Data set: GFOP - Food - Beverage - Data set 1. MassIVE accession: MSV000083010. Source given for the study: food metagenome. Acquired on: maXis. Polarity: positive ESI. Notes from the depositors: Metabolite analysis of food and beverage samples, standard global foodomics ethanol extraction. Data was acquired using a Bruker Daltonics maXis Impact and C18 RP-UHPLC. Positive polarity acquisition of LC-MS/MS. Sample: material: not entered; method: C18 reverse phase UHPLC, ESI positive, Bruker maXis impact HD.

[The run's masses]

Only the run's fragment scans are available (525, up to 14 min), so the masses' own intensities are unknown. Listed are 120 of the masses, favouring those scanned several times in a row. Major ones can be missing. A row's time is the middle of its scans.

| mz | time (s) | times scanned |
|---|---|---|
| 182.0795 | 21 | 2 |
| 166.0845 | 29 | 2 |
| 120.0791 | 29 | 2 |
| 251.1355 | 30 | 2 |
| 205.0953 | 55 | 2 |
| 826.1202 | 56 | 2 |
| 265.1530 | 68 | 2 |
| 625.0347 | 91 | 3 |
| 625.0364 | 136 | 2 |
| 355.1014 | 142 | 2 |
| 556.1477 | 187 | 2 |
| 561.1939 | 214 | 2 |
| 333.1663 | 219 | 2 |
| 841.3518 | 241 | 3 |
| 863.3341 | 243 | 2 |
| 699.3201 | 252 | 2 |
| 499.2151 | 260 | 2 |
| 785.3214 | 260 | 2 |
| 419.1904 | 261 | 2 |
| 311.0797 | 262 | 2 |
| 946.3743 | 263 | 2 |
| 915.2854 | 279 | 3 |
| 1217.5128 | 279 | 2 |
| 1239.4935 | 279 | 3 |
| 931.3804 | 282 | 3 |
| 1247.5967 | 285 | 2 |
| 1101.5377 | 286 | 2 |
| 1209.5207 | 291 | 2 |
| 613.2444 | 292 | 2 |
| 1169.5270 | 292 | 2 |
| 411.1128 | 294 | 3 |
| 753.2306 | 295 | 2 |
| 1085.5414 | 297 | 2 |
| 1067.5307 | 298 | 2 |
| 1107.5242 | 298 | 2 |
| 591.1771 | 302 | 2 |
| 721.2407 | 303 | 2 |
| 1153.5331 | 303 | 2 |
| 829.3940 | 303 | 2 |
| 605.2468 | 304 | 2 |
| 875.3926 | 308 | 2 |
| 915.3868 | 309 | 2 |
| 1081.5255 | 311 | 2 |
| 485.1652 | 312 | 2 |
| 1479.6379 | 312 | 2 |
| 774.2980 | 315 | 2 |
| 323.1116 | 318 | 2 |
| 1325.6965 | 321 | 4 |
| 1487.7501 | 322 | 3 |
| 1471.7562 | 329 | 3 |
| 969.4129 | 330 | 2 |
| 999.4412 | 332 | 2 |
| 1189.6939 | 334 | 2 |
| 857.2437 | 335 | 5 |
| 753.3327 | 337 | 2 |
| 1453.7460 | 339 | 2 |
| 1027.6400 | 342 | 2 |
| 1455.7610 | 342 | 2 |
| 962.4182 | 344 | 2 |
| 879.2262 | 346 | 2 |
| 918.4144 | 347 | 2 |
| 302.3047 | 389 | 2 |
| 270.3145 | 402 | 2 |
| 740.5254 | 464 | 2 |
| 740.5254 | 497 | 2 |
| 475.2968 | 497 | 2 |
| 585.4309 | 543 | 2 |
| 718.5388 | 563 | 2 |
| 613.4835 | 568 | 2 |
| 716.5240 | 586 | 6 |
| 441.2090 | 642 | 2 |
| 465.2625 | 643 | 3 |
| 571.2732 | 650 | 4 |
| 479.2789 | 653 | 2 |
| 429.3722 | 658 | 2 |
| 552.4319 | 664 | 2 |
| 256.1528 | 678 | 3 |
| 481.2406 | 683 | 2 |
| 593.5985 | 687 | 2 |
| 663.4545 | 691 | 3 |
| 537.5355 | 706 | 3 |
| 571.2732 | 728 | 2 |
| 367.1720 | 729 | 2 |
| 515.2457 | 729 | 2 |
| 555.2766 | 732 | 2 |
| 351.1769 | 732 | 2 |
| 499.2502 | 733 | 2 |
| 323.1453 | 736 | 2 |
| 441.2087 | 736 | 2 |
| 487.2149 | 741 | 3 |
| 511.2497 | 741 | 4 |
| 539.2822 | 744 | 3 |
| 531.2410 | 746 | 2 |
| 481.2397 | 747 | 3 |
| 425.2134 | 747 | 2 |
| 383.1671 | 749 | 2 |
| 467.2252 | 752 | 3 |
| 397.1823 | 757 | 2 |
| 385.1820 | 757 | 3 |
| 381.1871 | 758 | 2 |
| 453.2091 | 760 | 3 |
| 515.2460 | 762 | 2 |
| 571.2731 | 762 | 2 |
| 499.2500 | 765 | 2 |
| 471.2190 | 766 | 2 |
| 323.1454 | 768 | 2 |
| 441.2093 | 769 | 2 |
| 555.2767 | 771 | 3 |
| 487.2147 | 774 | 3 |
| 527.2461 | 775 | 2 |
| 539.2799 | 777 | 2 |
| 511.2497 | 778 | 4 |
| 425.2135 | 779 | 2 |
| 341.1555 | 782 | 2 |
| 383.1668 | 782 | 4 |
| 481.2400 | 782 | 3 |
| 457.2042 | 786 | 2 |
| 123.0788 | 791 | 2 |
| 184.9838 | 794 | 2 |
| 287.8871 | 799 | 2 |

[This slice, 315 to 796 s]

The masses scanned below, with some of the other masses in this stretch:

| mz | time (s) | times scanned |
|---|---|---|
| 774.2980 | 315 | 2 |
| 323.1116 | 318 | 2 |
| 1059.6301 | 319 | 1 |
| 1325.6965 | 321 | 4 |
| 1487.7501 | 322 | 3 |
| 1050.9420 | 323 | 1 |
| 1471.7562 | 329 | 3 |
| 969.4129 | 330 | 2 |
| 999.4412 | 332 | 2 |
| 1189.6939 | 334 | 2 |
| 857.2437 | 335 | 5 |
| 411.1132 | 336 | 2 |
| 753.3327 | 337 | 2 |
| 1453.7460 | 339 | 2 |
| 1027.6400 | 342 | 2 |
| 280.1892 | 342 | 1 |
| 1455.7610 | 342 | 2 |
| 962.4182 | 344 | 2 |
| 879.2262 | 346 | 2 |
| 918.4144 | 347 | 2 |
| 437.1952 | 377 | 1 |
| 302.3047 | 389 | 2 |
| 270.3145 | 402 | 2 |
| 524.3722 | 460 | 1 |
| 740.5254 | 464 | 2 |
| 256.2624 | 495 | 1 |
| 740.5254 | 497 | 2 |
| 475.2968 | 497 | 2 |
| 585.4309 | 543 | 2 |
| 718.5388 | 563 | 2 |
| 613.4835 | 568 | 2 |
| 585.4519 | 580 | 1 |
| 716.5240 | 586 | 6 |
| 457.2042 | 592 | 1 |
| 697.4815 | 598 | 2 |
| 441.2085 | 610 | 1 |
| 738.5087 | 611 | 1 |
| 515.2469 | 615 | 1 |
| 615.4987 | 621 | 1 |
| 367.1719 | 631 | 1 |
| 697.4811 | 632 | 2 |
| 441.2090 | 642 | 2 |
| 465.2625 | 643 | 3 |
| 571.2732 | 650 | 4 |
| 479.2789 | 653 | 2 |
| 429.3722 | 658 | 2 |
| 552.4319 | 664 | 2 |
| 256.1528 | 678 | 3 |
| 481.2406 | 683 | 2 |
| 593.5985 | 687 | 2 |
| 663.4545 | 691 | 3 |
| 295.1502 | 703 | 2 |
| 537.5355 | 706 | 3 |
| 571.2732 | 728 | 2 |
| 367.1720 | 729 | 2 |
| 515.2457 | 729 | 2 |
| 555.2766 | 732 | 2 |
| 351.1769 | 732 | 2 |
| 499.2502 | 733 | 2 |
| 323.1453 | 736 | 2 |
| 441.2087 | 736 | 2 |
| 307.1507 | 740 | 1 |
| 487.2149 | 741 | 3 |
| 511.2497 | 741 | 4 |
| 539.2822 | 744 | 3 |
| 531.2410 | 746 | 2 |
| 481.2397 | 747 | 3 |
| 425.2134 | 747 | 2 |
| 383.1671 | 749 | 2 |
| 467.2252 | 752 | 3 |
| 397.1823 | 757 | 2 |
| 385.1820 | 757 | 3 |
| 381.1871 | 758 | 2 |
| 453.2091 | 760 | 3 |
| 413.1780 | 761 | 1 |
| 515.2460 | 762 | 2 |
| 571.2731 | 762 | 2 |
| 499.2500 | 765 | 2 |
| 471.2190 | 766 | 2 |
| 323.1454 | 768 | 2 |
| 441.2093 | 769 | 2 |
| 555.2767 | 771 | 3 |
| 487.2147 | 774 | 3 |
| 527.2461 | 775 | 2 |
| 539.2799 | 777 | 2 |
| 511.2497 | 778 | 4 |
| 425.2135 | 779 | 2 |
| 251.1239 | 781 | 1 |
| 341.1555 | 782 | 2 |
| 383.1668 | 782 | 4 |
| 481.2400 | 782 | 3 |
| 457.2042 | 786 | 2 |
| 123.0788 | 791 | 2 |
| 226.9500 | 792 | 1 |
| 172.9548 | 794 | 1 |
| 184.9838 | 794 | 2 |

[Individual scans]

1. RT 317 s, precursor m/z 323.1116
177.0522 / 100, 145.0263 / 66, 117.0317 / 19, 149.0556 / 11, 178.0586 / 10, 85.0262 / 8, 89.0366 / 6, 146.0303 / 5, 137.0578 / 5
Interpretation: Tentatively COc1cc(C=CC(=O)OC2C(C)OC(O)C(O)C2O)ccc1O or a related isomer (C16H20O8, [M+H-H2O]+). (p = 0.52). Likely class: Cinnamic acids and derivatives.
Candidates for C16H20O8 [M+H-H2O]+, with the chance of each:
  COc1cc(C=CC(=O)OC2C(C)OC(O)C(O)C2O)ccc1O 0.23
  COc1cc(C=CC(=O)OC2C(O)C(C)OC(O)C2O)ccc1O 0.06
  COc1cc(C=CC(=O)OC2C(O)OC(C)C(O)C2O)ccc1O 0.06
  something else 0.65
Peak formulas, by exact mass:
  177.0522 C10H9O3+
  145.0263 C9H5O2+
  137.0578 C8H9O2+
  117.0317 C8H5O+
  89.0366 C7H5+
  85.0262 C4H5O2+

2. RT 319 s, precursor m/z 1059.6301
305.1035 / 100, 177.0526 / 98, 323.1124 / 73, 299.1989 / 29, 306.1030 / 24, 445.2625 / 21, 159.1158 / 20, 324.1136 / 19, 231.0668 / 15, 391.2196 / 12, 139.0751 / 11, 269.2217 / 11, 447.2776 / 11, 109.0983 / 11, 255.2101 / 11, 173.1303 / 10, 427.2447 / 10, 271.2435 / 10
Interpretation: Tentatively CC1(C)CCC2(C(=O)O)CCC3(C)C(=CCC4C5(C)CC(O)C(O)C(C)(C(=O)O)C5CCC43C)C2C1O or a related isomer (C30H46O7, [2M+Na]+). This ion alone may not settle the call. (p = 0.56).
Peak formulas, by exact mass:
  447.2776 C28H40NaO3+
  323.1124 C16H19O7+
  305.1035 C9H21O11+
  299.1989 C20H27O2+
  255.2101 C19H27+
  231.0668 C6H15O9+
  177.0526 C10H9O3+
  173.1303 C13H17+
  159.1158 C12H15+
  139.0751 C8H11O2+

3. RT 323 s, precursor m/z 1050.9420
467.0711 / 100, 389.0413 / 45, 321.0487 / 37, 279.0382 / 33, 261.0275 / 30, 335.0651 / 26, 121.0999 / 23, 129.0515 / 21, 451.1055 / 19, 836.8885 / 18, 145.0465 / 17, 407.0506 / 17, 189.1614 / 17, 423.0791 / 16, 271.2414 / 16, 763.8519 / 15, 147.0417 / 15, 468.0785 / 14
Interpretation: Ion formula probably C68H124NO6+.

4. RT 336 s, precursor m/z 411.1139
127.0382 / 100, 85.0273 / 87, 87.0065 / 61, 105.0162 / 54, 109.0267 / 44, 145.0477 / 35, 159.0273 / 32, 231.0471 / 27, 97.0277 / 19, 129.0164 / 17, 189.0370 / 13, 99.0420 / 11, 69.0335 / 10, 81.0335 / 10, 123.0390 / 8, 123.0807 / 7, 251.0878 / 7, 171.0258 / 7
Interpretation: Ion formula probably C15H23O13+. (p = 0.80).
Candidates for C15H24O14 [M+H-H2O]+, with the chance of each:
  O=C(O)CC(=O)OCC1OC(OC2C(CO)OC(O)C(O)C2O)C(O)C(O)C1O (in silico) 0.11
  O=C(O)CC(=O)OCC1OC(OCC2OC(O)C(O)C(O)C2O)C(O)C(O)C1O (in silico) 0.06
  something else 0.83
Peak formulas, by exact mass:
  251.0878 C13H15O5+
  231.0471 C9H11O7+
  189.0370 C7H9O6+
  171.0258 C7H7O5+
  159.0273 C6H7O5+
  145.0477 C6H9O4+
  129.0164 C5H5O4+
  127.0382 C6H7O3+
  123.0807 C8H11O+
  109.0267 C6H5O2+
  105.0162 C3H5O4+
  99.0420 C5H7O2+
  97.0277 C5H5O2+
  87.0065 C3H3O3+
  85.0273 C4H5O2+
  81.0335 C5H5O+
  69.0335 C4H5O+

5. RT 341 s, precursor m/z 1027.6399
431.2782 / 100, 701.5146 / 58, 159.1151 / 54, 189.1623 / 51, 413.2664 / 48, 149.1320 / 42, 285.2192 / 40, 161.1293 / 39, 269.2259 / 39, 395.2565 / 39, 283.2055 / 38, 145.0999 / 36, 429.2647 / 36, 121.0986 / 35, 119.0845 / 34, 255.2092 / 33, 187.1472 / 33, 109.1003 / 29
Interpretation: Ion formula probably C60H92NaO12+. This ion alone may not settle the call. (p = 0.78).
Peak formulas, by exact mass:
  431.2782 C26H39O5+
  429.2647 C19H41O10+
  285.2192 C20H29O+
  283.2055 C20H27O+
  269.2259 C20H29+
  255.2092 C19H27+
  189.1623 C14H21+
  187.1472 C14H19+
  159.1151 C12H15+
  149.1320 C11H17+
  145.0999 C11H13+
  119.0845 C9H11+
  109.1003 C8H13+

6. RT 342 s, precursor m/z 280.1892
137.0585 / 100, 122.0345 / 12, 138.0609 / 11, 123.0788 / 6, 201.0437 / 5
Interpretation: Ion formula probably C16H26NO3+. A better scan would help confirm this. (p = 0.87).
Peak formulas, by exact mass:
  137.0585 C8H9O2+
  123.0788 C8H11O+

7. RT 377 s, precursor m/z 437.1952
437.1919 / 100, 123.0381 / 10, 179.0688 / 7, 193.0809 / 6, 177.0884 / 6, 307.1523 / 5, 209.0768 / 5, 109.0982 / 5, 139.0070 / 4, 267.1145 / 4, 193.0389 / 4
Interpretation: Ion formula probably C24H30NaO6+. A better scan would help confirm this. (p = 0.63).
Peak formulas, by exact mass:
  437.1919 C24H30NaO6+ precursor
  307.1523 C17H23O5+
  193.0809 C9H14NaO3+
  179.0688 C10H11O3+

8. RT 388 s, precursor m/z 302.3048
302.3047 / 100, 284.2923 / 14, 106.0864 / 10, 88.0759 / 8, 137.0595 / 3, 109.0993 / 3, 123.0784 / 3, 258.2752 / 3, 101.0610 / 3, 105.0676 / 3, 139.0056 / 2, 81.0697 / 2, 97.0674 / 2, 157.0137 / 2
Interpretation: Ion C18H40NO2+, likely [M+H]+ of C18H39NO2; structure open. (p = 0.82).
Peak formulas, by exact mass:
  302.3047 C18H40NO2+ precursor
  284.2923 C18H38NO+
  258.2752 C16H36NO+
  109.0993 C8H13+
  106.0864 C4H12NO2+
  88.0759 C4H10NO+
  81.0697 C6H9+

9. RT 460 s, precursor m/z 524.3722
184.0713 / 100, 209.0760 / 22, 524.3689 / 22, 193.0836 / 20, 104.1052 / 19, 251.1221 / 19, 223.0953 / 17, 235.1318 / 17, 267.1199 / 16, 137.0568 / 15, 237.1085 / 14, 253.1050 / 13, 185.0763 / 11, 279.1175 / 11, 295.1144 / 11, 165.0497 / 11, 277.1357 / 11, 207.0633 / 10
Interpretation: Ion formula probably C26H55NO7P+. (p = 0.88). Likely class: Glycerophospholipids. A better scan would help confirm this.
Peak formulas, by exact mass:
  524.3689 C26H55NO7P+ precursor
  251.1221 C14H19O4+
  237.1085 C13H17O4+
  235.1318 C14H19O3+
  223.0953 C12H15O4+
  207.0633 C11H11O4+
  193.0836 C11H13O3+
  184.0713 C5H15NO4P+
  137.0568 C8H9O2+
  104.1052 C5H14NO+

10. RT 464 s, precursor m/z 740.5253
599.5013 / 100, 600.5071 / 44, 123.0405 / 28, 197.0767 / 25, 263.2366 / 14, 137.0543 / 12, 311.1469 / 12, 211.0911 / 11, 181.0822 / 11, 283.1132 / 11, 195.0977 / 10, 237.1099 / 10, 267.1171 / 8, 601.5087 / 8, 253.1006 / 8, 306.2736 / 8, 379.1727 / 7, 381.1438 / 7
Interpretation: Ion C41H75NO8P+, likely [M+H]+ of C41H74NO8P; structure open. (p = 0.74).
Peak formulas, by exact mass:
  599.5013 C39H67O4+
  306.2736 C20H36NO+
  263.2366 C18H31O+
  253.1006 C20H13+
  237.1099 C13H17O4+
  197.0767 C10H13O4+
  195.0977 C11H15O3+
  181.0822 C10H13O3+

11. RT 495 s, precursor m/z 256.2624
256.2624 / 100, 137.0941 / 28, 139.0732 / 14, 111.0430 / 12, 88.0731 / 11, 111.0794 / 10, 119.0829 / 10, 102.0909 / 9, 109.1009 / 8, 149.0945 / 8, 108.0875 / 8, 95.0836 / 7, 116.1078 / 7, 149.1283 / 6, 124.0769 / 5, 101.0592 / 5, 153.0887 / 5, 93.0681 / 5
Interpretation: Ion formula C16H34NO+; adduct and structure open. A better scan would help confirm this.

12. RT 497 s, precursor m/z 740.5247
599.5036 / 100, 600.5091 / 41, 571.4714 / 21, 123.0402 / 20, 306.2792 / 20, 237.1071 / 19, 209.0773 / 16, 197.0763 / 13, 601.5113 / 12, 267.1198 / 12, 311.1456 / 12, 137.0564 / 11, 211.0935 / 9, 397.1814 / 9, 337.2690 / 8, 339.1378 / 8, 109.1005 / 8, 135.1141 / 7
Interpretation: Ion formula C41H75NO8P+; adduct and structure open.

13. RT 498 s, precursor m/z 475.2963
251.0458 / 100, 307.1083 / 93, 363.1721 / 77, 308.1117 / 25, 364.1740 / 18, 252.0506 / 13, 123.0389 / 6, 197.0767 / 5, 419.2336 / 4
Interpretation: Ion C28H44O4P+, likely [M+H]+ of C28H43O4P; structure open. (p = 0.88).
Peak formulas, by exact mass:
  419.2336 C24H36O4P+
  363.1721 C20H28O4P+
  307.1083 C16H20O4P+

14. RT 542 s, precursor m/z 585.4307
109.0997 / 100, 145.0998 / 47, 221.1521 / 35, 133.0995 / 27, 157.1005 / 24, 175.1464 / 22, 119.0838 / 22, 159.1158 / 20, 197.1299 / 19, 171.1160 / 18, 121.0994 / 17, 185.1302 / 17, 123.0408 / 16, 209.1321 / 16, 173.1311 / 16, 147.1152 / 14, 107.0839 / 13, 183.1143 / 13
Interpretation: Ion C40H57O3+, likely [M+H]+ of C40H56O3; structure open. (p = 0.80). Likely class: Prenol lipids.
Candidates for C40H56O3 [M+H]+, with the chance of each:
  Antheraxanthin, CC(C=CC=C(C)C=CC1=C(C)CC(O)CC1(C)C)=CC=CC=C(C)C=CC=C(C)C=CC12OC1(C)CC(O)CC2(C)C 0.24
  capsanthin, CC(C=CC=C(C)C=CC(=O)C1(C)CC(O)CC1(C)C)=CC=CC=C(C)C=CC=C(C)C=CC1=C(C)CC(O)CC1(C)C 0.21
  CC(=O)CCCC(C)(C)C(=O)C=CC(C)=CC=CC(C)=CC=CC=C(C)C=CC=C(C)C=CC12OC1(C)CCCC2(C)C 0.04
  something else 0.51
Peak formulas, by exact mass:
  221.1521 C14H21O2+
  209.1321 C16H17+
  197.1299 C15H17+
  185.1302 C14H17+
  183.1143 C14H15+
  175.1464 C13H19+
  173.1311 C13H17+
  171.1160 C13H15+
  159.1158 C12H15+
  157.1005 C12H13+
  147.1152 C11H15+
  145.0998 C11H13+
  133.0995 C10H13+
  121.0994 C9H13+
  119.0838 C9H11+
  109.0997 C8H13+
  107.0839 C8H11+

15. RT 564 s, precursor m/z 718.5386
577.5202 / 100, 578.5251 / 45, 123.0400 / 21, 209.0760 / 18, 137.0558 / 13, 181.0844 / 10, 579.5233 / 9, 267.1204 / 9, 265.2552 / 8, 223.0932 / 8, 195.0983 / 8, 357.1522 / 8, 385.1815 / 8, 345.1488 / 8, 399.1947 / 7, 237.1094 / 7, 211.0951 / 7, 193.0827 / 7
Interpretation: Ion C39H77NO8P+, likely [M+H]+ of C39H76NO8P; structure open. (p = 0.79). Likely class: Glycerophospholipids.
Peak formulas, by exact mass:
  577.5202 C34H74O4P+
  267.1204 C14H19O5+
  237.1094 C13H17O4+
  223.0932 C12H15O4+
  211.0951 C11H15O4+
  195.0983 C11H15O3+
  193.0827 C11H13O3+
  181.0844 C10H13O3+

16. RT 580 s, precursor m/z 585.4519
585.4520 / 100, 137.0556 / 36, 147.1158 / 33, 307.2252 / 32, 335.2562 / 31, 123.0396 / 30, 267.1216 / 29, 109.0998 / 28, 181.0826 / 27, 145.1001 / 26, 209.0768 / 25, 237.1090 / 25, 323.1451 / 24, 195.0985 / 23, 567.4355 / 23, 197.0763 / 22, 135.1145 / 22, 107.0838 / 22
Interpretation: Ion formula probably C37H61O5+. (p = 0.53).
Peak formulas, by exact mass:
  585.4520 C37H61O5+ precursor
  567.4355 C37H59O4+
  335.2562 C21H35O3+
  307.2252 C19H31O3+
  267.1216 C14H19O5+
  237.1090 C13H17O4+
  209.0768 C11H13O4+
  195.0985 C11H15O3+
  181.0826 C10H13O3+
  147.1158 C11H15+
  145.1001 C11H13+
  135.1145 C10H15+
  109.0998 C8H13+
  107.0838 C8H11+

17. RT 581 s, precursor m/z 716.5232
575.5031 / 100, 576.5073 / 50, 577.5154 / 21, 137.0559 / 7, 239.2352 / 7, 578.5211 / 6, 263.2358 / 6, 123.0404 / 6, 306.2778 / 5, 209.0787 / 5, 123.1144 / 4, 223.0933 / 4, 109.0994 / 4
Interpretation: Ion C39H75NO8P+, likely [M+H]+ of C39H74NO8P; structure open. (p = 0.99).
Peak formulas, by exact mass:
  577.5154 C37H69O4+
  575.5031 C37H67O4+
  306.2778 C20H36NO+
  263.2358 C18H31O+
  239.2352 C16H31O+
  223.0933 C12H15O4+
  209.0787 C11H13O4+
  123.1144 C9H15+
  109.0994 C8H13+

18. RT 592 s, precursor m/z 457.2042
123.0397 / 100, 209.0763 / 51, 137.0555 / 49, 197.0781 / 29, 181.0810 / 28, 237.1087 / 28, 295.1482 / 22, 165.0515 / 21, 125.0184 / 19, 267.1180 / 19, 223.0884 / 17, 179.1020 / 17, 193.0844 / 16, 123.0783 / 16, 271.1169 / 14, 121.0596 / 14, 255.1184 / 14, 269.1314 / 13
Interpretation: Ion formula probably C20H34NaO10+. A better scan would help confirm this. (p = 0.50).
Peak formulas, by exact mass:
  295.1482 C14H24NaO5+
  271.1169 C13H19O6+
  269.1314 C12H22NaO5+
  193.0844 C11H13O3+
  181.0810 C8H14NaO3+
  179.1020 C9H16NaO2+
  137.0555 C6H10NaO2+
  125.0184 C4H6NaO3+
  121.0596 C6H10NaO+

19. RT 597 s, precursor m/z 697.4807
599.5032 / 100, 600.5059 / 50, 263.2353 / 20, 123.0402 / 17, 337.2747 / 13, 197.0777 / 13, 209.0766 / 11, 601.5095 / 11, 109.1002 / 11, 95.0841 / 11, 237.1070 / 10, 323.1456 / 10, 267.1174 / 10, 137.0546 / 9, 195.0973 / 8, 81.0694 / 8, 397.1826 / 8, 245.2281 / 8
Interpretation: Ion C39H70O8P+, likely [M+H]+ of C39H69O8P; structure open. (p = 0.75).
Peak formulas, by exact mass:
  599.5032 C39H67O4+
  267.1174 C14H19O5+
  263.2353 C18H31O+
  237.1070 C13H17O4+
  209.0766 C11H13O4+
  197.0777 C10H13O4+
  195.0973 C11H15O3+
  109.1002 C8H13+
  95.0841 C7H11+
  81.0694 C6H9+

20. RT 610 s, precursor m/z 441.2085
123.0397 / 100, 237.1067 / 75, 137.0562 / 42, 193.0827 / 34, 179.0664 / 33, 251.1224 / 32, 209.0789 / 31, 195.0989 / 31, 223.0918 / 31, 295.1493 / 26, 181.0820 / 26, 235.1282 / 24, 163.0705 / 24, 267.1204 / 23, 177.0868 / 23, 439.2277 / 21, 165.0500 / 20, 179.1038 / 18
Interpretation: Ion C20H34NaO9+, likely [M+Na]+ of C20H34O9; structure open. (p = 0.84).
Peak formulas, by exact mass:
  295.1493 C14H24NaO5+
  209.0789 C11H13O4+
  177.0868 C9H14NaO2+
  165.0500 C7H10NaO3+
  163.0705 C8H12NaO2+
  137.0562 C6H10NaO2+

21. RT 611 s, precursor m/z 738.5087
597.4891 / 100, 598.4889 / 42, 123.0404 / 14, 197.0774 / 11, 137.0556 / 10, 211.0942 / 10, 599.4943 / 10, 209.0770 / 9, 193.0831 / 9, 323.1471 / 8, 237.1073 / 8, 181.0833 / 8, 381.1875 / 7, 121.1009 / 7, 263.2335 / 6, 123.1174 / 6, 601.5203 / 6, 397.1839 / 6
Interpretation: Ion formula C41H73NO8P+; adduct and structure open.

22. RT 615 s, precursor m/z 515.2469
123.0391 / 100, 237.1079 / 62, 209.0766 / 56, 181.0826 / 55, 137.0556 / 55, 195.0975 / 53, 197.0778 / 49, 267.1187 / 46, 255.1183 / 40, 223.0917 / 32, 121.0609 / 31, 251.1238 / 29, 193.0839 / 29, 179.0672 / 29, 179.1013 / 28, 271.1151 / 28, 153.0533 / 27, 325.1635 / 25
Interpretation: Ion formula probably C23H40NaO11+. A better scan would help confirm this. (p = 0.62).
Peak formulas, by exact mass:
  325.1635 C17H25O6+
  193.0839 C11H13O3+
  179.1013 C9H16NaO2+
  153.0533 C8H9O3+
  137.0556 C6H10NaO2+
  121.0609 C6H10NaO+

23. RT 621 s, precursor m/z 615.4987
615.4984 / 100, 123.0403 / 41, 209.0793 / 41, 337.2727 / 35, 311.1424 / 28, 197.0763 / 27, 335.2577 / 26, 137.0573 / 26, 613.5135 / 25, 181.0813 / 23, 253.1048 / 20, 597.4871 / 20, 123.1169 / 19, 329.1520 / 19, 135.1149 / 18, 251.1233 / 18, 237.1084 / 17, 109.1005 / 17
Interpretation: Ion formula probably C39H67O5+. A better scan would help confirm this. (p = 0.86).
Peak formulas, by exact mass:
  615.4984 C39H67O5+ precursor
  597.4871 C39H65O4+
  337.2727 C21H37O3+
  335.2577 C21H35O3+
  253.1048 C13H17O5+
  251.1233 C14H19O4+
  237.1084 C13H17O4+
  209.0793 C11H13O4+
  137.0573 C8H9O2+
  135.1149 C10H15+
  123.1169 C9H15+
  109.1005 C8H13+

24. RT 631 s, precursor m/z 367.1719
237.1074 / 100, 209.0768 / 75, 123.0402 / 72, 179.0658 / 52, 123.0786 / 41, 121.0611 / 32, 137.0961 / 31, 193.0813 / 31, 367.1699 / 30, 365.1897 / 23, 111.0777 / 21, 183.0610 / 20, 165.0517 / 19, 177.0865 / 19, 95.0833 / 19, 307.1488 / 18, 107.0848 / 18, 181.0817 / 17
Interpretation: Ion formula probably C17H28NaO7+. The call may need more than this one scan. (p = 0.67).
Peak formulas, by exact mass:
  367.1699 C17H28NaO7+ precursor
  307.1488 C15H24NaO5+
  193.0813 C9H14NaO3+
  183.0610 C7H12NaO4+
  181.0817 C8H14NaO3+
  179.0658 C8H12NaO3+
  177.0865 C9H14NaO2+
  137.0961 C9H13O+
  121.0611 C6H10NaO+
  107.0848 C8H11+

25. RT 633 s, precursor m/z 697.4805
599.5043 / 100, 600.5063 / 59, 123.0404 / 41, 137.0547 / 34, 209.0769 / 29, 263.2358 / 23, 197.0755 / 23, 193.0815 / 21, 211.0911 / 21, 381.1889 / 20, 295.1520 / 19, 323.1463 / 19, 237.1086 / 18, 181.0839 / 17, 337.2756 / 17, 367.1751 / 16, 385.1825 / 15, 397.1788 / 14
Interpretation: Ion formula probably C39H70O8P+. A better scan would help confirm this.

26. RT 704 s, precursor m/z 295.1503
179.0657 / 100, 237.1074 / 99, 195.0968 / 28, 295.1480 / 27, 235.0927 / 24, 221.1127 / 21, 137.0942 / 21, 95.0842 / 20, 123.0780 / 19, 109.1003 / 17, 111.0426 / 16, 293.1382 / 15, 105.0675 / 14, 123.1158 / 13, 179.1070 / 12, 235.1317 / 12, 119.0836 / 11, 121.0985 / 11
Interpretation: Ion formula probably C14H24NaO5+. A better scan would help confirm this. (p = 0.65).
Peak formulas, by exact mass:
  295.1480 C14H24NaO5+ precursor
  235.1317 C14H19O3+
  235.0927 C11H16NaO4+
  195.0968 C9H16NaO3+
  179.0657 C8H12NaO3+
  137.0942 C9H13O+
  123.1158 C9H15+
  111.0426 C6H7O2+
  109.1003 C8H13+
  95.0842 C7H11+

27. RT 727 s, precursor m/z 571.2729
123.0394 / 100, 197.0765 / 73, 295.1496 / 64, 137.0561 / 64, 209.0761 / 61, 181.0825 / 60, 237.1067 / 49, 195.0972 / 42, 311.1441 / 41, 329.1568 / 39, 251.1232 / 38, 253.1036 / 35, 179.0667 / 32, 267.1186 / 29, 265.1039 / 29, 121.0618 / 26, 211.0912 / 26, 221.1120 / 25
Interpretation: Ion formula probably C34H39N2O6+. The call may need more than this one scan. (p = 0.58).
Peak formulas, by exact mass:
  311.1441 C16H23O6+
  295.1496 C16H23O5+
  267.1186 C14H19O5+
  265.1039 C14H17O5+
  253.1036 C13H17O5+
  237.1067 C8H17N2O6+
  221.1120 C8H17N2O5+
  211.0912 C6H15N2O6+
  181.0825 C10H13O3+
  179.0667 C10H11O3+
  137.0561 C3H9N2O4+
  121.0618 C8H9O+

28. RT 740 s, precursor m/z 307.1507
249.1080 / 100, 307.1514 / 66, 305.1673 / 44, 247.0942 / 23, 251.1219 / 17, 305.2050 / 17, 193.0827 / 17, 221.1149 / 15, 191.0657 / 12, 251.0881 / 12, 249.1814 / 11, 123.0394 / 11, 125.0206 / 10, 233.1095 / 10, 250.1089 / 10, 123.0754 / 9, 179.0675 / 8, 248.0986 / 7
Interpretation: Ion formula probably C15H24NaO5+. (p = 0.76).
Peak formulas, by exact mass:
  307.1514 C15H24NaO5+ precursor
  251.1219 C12H20NaO4+
  251.0881 C11H16NaO5+
  247.0942 C12H16NaO4+
  191.0657 C9H12NaO3+
  123.0754 C6H12NaO+

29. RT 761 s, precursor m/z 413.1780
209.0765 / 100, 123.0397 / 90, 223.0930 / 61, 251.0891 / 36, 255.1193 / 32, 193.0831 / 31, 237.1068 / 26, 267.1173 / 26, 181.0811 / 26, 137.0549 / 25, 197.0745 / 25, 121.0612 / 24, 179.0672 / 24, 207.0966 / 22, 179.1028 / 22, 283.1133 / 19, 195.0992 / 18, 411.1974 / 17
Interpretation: Ion C18H30NaO9+, likely [M+Na]+ of C18H30O9; structure open. (p = 0.79).
Peak formulas, by exact mass:
  267.1173 C12H20NaO5+
  251.0891 C11H16NaO5+
  207.0966 C10H16NaO3+
  197.0745 C8H14NaO4+
  181.0811 C8H14NaO3+
  137.0549 C6H10NaO2+
  121.0612 C6H10NaO+

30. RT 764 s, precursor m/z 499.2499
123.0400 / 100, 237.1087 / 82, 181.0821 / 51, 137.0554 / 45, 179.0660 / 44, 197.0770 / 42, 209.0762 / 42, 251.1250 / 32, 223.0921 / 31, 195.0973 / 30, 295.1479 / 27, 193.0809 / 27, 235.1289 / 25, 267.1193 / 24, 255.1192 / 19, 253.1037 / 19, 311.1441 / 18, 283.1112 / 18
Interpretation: Ion formula probably C23H40NaO10+. This ion alone may not settle the call. (p = 0.51).
Peak formulas, by exact mass:
  193.0809 C9H14NaO3+
  179.0660 C8H12NaO3+
  137.0554 C6H10NaO2+

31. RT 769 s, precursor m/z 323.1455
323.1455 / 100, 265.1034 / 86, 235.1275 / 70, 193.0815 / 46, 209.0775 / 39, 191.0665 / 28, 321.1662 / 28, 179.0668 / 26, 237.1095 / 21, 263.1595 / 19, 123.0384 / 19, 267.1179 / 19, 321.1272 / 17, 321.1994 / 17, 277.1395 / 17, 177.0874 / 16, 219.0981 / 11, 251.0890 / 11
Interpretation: Ion formula probably C15H24NaO6+. A better scan would help confirm this. (p = 0.78).
Peak formulas, by exact mass:
  323.1455 C15H24NaO6+ precursor
  277.1395 C14H22NaO4+
  235.1275 C12H20NaO3+
  191.0665 C9H12NaO3+
  177.0874 C9H14NaO2+

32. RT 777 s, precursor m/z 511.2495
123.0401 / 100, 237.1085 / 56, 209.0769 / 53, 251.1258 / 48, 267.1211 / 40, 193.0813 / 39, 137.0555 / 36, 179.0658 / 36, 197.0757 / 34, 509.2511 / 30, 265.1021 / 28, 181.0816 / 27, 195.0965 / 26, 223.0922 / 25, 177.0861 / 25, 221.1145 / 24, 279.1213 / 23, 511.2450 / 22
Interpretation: Ion formula probably C22H35N6O8+. The call may need more than this one scan. (p = 0.67).
Candidates for C22H34N6O8 [M+H]+, with the chance of each:
  CC(NC(=O)C1CCCN1C(=O)CNC(=O)C1CC(O)CN1C(=O)C1CCCN1C(=O)CN)C(=O)O 0.45
  something else 0.55

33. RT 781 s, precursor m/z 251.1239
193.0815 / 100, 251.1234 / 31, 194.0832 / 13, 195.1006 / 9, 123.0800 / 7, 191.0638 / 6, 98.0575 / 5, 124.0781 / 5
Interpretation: Ion C12H20NaO4+, likely [M+Na]+ of C12H20O4; structure open. (p = 0.72).
Peak formulas, by exact mass:
  251.1234 C12H20NaO4+ precursor
  195.1006 C11H15O3+
  193.0815 C9H14NaO3+
  191.0638 C9H12NaO3+
  123.0800 C8H11O+

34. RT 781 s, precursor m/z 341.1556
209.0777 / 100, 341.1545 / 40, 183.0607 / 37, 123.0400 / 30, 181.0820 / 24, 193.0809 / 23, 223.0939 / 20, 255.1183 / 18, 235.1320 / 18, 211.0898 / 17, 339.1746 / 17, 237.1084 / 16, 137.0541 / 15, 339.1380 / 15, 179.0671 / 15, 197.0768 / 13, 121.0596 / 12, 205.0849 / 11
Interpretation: Ion formula probably C15H26NaO7+. The call may need more than this one scan. (p = 0.66).
Peak formulas, by exact mass:
  341.1545 C15H26NaO7+ precursor
  235.1320 C14H19O3+
  211.0898 C9H16NaO4+
  209.0777 C9H14NaO4+
  205.0849 C12H13O3+
  193.0809 C9H14NaO3+
  183.0607 C7H12NaO4+
  137.0541 C6H10NaO2+
  121.0596 C6H10NaO+

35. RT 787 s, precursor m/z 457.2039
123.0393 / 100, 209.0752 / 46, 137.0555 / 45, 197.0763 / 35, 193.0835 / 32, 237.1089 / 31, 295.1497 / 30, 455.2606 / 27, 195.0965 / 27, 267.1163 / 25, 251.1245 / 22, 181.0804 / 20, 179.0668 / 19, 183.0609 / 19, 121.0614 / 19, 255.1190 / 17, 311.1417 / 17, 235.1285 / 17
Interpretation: Ion C20H34NaO10+, likely [M+Na]+ of C20H34O10; structure open. (p = 0.83).
Peak formulas, by exact mass:
  311.1417 C14H24NaO6+
  267.1163 C12H20NaO5+
  209.0752 C9H14NaO4+
  197.0763 C8H14NaO4+
  195.0965 C9H16NaO3+
  183.0609 C7H12NaO4+
  181.0804 C8H14NaO3+
  137.0555 C6H10NaO2+
  121.0614 C6H10NaO+

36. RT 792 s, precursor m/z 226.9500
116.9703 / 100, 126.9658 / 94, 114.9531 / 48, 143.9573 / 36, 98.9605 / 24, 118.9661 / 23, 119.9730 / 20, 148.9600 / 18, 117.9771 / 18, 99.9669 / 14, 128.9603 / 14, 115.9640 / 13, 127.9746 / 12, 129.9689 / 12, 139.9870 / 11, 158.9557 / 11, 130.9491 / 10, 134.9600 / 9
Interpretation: Reads as salt cluster ion. (p = 0.80)

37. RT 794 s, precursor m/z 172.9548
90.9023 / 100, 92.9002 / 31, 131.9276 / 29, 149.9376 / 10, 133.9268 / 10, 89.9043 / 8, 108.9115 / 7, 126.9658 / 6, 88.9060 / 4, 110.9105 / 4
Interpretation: Reads as inorganic or metal-containing ion. (p = 0.80)

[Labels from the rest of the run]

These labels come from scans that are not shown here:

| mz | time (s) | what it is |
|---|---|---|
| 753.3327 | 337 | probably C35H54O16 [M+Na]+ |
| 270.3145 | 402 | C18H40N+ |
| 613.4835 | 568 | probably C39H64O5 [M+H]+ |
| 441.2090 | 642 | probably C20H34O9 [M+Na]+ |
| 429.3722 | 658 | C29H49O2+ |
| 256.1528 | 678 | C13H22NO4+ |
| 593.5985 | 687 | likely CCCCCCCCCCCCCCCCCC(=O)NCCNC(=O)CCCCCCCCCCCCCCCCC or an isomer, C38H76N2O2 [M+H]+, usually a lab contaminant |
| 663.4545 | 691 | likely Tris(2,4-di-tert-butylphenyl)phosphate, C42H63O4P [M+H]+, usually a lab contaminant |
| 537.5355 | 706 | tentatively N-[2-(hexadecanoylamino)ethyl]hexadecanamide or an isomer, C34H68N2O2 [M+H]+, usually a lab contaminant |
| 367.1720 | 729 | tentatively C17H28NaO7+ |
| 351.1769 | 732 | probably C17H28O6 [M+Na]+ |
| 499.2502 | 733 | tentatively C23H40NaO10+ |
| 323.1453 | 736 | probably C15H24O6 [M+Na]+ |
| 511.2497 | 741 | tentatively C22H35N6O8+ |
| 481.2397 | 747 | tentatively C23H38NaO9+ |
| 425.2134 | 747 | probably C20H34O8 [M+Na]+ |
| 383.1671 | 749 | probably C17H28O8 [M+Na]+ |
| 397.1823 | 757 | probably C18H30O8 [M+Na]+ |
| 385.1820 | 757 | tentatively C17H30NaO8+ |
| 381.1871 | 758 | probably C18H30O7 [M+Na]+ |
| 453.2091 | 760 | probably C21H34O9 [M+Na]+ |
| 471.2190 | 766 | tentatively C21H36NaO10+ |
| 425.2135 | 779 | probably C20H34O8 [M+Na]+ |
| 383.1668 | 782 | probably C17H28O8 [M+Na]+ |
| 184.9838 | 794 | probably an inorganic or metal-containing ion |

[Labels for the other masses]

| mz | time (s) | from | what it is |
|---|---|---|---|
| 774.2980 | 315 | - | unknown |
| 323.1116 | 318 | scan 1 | tentatively COc1cc(C=CC(=O)OC2C(C)OC(O)C(O)C2O)ccc1O or an isomer, C16H20O8 [M+H-H2O]+ |
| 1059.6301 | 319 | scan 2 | tentatively CC1(C)CCC2(C(=O)O)CCC3(C)C(=CCC4C5(C)CC(O)C(O)C(C)(C(=O)O)C5CCC43C)C2C1O or an isomer, C30H46O7 [2M+Na]+ |
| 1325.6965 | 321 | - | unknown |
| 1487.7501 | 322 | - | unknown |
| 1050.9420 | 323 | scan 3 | tentatively C68H124NO6+ |
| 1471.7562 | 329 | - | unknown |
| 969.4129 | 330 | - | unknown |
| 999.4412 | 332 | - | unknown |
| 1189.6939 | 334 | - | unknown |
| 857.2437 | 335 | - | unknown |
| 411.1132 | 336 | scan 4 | tentatively C15H23O13+ |
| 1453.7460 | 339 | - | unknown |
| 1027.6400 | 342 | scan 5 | tentatively C60H92NaO12+ |
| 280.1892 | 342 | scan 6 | tentatively C16H26NO3+ |
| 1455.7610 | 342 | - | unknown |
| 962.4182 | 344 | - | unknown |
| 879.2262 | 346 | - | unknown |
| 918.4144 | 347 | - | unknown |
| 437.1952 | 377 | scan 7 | tentatively C24H30NaO6+ |
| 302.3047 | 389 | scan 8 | probably C18H39NO2 [M+H]+ |
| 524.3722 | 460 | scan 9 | tentatively C26H55NO7P+ |
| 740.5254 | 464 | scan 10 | probably C41H74NO8P [M+H]+ |
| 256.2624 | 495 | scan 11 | probably C16H34NO+ |
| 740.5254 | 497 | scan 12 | probably C41H75NO8P+ |
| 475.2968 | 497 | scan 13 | probably C28H43O4P [M+H]+ |
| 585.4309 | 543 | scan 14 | probably C40H56O3 [M+H]+ |
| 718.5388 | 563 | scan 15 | probably C39H76NO8P [M+H]+ |
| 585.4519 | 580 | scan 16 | tentatively C37H61O5+ |
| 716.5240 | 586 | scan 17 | probably C39H74NO8P [M+H]+ |
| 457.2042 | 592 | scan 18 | tentatively C20H34NaO10+ |
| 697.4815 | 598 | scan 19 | probably C39H69O8P [M+H]+ |
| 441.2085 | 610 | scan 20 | probably C20H34O9 [M+Na]+ |
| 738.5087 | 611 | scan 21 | probably C41H73NO8P+ |
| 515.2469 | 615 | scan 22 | tentatively C23H40NaO11+ |
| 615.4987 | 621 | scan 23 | tentatively C39H67O5+ |
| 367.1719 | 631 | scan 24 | tentatively C17H28NaO7+ |
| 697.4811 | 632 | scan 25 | tentatively C39H70O8P+ |
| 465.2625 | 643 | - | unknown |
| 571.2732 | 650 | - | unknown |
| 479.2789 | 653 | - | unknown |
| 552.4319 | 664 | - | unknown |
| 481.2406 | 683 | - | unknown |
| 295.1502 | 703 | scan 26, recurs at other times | tentatively C14H24NaO5+ (perhaps background, or a peak's tail) |
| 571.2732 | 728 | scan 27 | tentatively C34H39N2O6+ |
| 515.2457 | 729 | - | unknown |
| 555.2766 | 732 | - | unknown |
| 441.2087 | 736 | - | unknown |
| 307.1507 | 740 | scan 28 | tentatively C15H24NaO5+ |
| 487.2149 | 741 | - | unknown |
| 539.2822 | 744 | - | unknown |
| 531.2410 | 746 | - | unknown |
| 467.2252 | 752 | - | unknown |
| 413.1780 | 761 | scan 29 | probably C18H30O9 [M+Na]+ |
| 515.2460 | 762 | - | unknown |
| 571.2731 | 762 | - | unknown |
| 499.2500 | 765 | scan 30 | tentatively C23H40NaO10+ |
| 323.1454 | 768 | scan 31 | tentatively C15H24NaO6+ |
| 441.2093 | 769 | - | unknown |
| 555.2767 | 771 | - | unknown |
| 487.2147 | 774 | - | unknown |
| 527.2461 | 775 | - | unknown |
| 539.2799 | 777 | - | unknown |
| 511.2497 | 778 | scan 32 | tentatively C22H35N6O8+ |
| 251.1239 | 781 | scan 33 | probably C12H20O4 [M+Na]+ |
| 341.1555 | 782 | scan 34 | tentatively C15H26NaO7+ |
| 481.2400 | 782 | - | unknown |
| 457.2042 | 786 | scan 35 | probably C20H34O10 [M+Na]+ |
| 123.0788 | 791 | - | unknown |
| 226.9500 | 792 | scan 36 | probably a salt cluster ion |
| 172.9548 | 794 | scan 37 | probably an inorganic or metal-containing ion |